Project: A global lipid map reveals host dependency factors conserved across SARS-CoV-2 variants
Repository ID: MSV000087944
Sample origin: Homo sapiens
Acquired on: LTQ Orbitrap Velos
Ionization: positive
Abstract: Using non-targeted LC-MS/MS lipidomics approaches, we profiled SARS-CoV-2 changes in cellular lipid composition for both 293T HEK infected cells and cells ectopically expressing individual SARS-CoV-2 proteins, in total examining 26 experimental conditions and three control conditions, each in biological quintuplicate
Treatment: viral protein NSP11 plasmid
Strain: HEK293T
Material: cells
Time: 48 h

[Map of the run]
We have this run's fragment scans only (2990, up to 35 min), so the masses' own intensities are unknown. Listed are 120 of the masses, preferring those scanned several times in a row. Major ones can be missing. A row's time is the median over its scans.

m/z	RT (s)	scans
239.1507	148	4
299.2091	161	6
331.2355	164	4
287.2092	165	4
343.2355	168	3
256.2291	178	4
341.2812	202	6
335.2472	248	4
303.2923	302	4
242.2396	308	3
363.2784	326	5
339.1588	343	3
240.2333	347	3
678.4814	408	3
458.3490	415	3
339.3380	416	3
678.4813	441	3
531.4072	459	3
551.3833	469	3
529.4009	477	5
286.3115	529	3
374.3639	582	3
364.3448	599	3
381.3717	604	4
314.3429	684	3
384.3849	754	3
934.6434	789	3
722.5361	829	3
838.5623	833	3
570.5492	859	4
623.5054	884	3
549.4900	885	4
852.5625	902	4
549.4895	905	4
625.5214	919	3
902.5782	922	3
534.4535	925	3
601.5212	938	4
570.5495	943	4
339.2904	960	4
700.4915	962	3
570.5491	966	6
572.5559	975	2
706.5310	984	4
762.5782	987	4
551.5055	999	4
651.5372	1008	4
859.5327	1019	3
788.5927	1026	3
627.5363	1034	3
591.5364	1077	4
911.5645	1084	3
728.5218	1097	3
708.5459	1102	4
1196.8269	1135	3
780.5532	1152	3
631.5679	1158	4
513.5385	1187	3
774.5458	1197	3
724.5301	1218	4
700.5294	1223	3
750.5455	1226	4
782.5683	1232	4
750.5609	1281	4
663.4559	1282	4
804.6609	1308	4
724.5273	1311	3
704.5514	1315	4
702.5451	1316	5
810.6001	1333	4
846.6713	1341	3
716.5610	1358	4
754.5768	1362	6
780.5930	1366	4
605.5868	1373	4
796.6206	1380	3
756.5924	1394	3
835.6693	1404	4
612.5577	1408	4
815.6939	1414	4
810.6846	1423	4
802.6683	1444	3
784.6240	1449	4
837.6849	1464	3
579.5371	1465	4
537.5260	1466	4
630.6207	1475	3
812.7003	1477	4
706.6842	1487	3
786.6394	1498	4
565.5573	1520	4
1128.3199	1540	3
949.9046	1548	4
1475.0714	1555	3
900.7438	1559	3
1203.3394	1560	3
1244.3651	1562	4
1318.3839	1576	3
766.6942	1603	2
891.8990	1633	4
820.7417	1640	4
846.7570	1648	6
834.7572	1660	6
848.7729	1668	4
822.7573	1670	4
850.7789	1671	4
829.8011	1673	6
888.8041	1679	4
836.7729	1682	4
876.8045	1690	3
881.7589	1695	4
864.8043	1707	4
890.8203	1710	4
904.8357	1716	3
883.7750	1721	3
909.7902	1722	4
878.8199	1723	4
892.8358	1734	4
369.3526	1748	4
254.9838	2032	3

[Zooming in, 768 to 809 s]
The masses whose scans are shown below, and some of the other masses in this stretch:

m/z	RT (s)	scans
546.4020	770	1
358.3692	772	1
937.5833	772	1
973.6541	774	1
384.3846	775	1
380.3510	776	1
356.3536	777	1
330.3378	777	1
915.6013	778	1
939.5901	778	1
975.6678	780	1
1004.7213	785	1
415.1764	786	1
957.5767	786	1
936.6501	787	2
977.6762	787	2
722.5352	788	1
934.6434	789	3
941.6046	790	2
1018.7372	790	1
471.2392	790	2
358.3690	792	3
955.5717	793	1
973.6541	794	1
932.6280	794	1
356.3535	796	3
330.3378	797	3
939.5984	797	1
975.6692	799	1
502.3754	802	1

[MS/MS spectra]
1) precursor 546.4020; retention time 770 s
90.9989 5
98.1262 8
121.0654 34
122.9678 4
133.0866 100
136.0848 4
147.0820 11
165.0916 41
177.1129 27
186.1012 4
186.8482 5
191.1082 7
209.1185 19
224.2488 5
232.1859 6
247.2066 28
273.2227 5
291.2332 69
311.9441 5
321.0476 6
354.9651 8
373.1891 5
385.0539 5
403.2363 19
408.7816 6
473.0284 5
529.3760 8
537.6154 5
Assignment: Tentatively CCCCCCCCCc1ccc(OCCOCCOCCOCCOCCOCCOCCO)cc1 or a related isomer (C29H52O8, [M+NH4]+). Confidence 0.51.
Peak assignments:
  121.0654: C8H9O+
  165.0916: C10H13O2+
  191.1082: C12H15O2+
  209.1185: C12H17O3+
  247.2066: C17H27O+
  273.2227: C19H29O+
  291.2332: C19H31O2+
  529.3760: C29H53O8+ (NH3 lost)
Candidates for C29H52O8 [M+NH4]+, with the chance of each:
  0.21 CCCCCCCCCc1ccc(OCCOCCOCCOCCOCCOCCOCCO)cc1
  0.17 CCCCCCC(C)(C)c1ccc(OCCOCCOCCOCCOCCOCCOCCO)cc1
  0.62 other

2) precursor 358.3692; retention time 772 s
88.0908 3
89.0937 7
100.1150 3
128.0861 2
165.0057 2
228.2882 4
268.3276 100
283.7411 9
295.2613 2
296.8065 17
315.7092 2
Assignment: Best ion formula, uncertain: C22H48NO2+. Some main peaks are unassigned, so the spectrum may be mixed.

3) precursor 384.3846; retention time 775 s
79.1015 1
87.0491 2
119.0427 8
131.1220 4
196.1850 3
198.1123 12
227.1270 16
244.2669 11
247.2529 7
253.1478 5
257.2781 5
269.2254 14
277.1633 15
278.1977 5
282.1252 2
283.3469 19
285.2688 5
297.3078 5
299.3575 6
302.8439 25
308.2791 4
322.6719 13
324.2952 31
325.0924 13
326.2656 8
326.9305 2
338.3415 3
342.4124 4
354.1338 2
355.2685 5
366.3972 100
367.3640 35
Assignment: Best ion formula, uncertain: C24H50NO2+. Some main peaks are unassigned, so the spectrum may be mixed.

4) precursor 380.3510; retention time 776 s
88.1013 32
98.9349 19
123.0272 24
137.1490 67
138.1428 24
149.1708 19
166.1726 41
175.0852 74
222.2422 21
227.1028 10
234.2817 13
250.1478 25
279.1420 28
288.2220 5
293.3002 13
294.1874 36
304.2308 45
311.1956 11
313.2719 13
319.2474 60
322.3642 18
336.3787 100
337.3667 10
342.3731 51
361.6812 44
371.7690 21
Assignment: Best ion formula, uncertain: C22H47NNaO2+. Another ion of the same compound would help confirm this. Some main peaks are unassigned, so the spectrum may be mixed.

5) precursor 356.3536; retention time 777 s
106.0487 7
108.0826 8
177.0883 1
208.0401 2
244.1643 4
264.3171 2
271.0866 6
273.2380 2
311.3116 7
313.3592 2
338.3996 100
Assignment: Composition C22H46NO2+; not identified further. A better scan would help confirm this. Some main peaks are unassigned, so the spectrum may be mixed.

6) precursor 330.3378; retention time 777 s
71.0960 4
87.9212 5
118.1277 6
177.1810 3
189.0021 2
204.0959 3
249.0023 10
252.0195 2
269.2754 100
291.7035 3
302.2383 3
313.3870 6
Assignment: Best ion formula, uncertain: C20H44NO2+. Some main peaks are unassigned, so the spectrum may be mixed.

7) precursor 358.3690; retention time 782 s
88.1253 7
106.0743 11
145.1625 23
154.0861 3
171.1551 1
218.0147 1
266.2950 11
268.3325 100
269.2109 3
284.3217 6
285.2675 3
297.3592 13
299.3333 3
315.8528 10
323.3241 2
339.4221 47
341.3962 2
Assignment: Composition C22H48NO2+; not identified further.

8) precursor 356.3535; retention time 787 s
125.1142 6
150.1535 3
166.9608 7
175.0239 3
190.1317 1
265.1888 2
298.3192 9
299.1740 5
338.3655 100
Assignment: Composition C22H46NO2+; not identified further. Some main peaks are unassigned, so the spectrum may be mixed.

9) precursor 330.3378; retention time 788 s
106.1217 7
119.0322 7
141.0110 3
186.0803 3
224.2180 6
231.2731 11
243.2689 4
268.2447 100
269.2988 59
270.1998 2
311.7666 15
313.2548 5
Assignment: Best ion formula, uncertain: C20H44NO2+. Some main peaks are unassigned, so the spectrum may be mixed.

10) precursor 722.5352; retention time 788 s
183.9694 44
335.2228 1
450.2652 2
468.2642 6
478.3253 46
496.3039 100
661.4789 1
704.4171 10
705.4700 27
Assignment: Best ion formula, uncertain: C38H77NO9P+. A better scan would help confirm this.

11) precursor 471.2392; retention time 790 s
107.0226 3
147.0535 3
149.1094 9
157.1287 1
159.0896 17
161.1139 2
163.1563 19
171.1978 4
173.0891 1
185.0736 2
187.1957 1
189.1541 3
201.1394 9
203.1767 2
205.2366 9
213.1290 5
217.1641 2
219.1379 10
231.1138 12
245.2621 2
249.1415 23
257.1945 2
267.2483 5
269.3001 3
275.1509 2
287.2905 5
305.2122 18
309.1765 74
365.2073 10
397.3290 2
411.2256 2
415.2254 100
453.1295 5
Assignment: Composition C27H35O7+; not identified further. A better scan would help confirm this. Some main peaks are unassigned, so the spectrum may be mixed.

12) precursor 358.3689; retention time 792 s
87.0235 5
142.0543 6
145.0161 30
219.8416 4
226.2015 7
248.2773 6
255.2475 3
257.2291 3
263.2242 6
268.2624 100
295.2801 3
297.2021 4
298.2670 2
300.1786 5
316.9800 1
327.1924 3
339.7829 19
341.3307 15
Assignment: Best ion formula, uncertain: C22H48NO2+. Some main peaks are unassigned, so the spectrum may be mixed.

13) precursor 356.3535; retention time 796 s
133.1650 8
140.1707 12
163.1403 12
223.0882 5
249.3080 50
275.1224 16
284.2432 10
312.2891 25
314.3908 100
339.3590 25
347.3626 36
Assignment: Composition C22H46NO2+; not identified further. Some main peaks are unassigned, so the spectrum may be mixed.

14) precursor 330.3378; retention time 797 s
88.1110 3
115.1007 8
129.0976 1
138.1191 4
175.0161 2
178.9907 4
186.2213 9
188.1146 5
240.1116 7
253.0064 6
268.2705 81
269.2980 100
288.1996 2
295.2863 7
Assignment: Composition C20H44NO2+; not identified further. Some main peaks are unassigned, so the spectrum may be mixed.

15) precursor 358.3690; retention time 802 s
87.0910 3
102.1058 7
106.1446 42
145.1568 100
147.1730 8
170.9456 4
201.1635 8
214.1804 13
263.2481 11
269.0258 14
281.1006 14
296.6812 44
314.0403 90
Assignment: Best ion formula, uncertain: C22H48NO2+. Some main peaks are unassigned, so the spectrum may be mixed.

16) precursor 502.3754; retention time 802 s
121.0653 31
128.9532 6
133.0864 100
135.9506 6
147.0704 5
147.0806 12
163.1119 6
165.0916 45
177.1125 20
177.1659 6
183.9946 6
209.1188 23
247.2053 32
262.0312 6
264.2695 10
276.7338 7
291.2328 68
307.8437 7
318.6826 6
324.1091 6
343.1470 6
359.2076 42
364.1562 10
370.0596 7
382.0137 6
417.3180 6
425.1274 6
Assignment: Tentatively CCCCCCCCCc1ccc(OCCOCCOCCOCCOCCOCCO)cc1 or a related isomer (C27H48O7, [M+NH4]+). Confidence 0.51.
Peak assignments:
  121.0653: C8H9O+
  147.0806: C10H11O+
  163.1119: C11H15O+
  165.0916: C10H13O2+
  209.1188: C12H17O3+
  264.2695: C18H34N+
  359.2076: C18H31O7+
Candidates for C27H48O7 [M+NH4]+, with the chance of each:
  0.37 CCCCCCCCCc1ccc(OCCOCCOCCOCCOCCOCCO)cc1
  0.29 CCCCCCC(C)(C)c1ccc(OCCOCCOCCOCCOCCOCCO)cc1
  0.04 CCC(C)CCC(CC)c1ccc(OCCOCCOCCOCCOCCOCCO)cc1
  0.30 other

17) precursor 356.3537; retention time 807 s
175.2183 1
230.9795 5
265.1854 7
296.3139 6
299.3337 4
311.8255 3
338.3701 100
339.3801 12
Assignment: Best ion formula, uncertain: C22H46NO2+. Some main peaks are unassigned, so the spectrum may be mixed.

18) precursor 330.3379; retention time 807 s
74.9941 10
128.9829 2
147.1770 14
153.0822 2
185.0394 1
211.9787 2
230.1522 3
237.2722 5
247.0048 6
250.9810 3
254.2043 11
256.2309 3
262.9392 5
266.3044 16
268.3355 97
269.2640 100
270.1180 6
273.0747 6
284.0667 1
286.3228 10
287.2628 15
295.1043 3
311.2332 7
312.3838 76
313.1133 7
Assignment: Best ion formula, uncertain: C20H44NO2+. A better scan would help confirm this. Some main peaks are unassigned, so the spectrum may be mixed.

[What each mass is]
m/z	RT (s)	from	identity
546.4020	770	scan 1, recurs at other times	tentatively CCCCCCCCCc1ccc(OCCOCCOCCOCCOCCOCCOCCO)cc1 or an isomer, C29H52O8 [M+NH4]+, usually a lab contaminant (perhaps background, or a peak's tail)
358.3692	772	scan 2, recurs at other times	tentatively C22H48NO2+ (the spectrum may be mixed) (perhaps background, or a peak's tail)
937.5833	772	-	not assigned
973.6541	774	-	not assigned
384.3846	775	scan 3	tentatively C24H50NO2+ (the spectrum may be mixed)
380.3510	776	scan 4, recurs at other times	tentatively C22H47NNaO2+ (the spectrum may be mixed) (perhaps background, or a peak's tail)
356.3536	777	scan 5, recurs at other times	probably C22H46NO2+ (the spectrum may be mixed) (perhaps background, or a peak's tail)
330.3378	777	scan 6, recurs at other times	tentatively C20H44NO2+ (the spectrum may be mixed) (perhaps background, or a peak's tail)
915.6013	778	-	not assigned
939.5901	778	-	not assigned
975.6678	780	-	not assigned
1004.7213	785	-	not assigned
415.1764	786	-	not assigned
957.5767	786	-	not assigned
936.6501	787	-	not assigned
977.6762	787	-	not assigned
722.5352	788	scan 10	tentatively C38H77NO9P+
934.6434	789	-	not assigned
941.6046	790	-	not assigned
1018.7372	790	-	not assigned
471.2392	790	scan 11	probably C27H35O7+ (the spectrum may be mixed)
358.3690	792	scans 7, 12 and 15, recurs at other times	probably C22H48NO2+ (perhaps background, or a peak's tail)
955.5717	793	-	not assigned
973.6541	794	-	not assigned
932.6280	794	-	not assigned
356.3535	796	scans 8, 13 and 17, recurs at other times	probably C22H46NO2+ (the spectrum may be mixed) (perhaps background, or a peak's tail)
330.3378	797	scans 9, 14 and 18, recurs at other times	tentatively C20H44NO2+ (the spectrum may be mixed) (perhaps background, or a peak's tail)
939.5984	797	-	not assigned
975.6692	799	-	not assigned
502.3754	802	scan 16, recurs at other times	tentatively CCCCCCCCCc1ccc(OCCOCCOCCOCCOCCOCCO)cc1 or an isomer, C27H48O7 [M+NH4]+, usually a lab contaminant (perhaps background, or a peak's tail)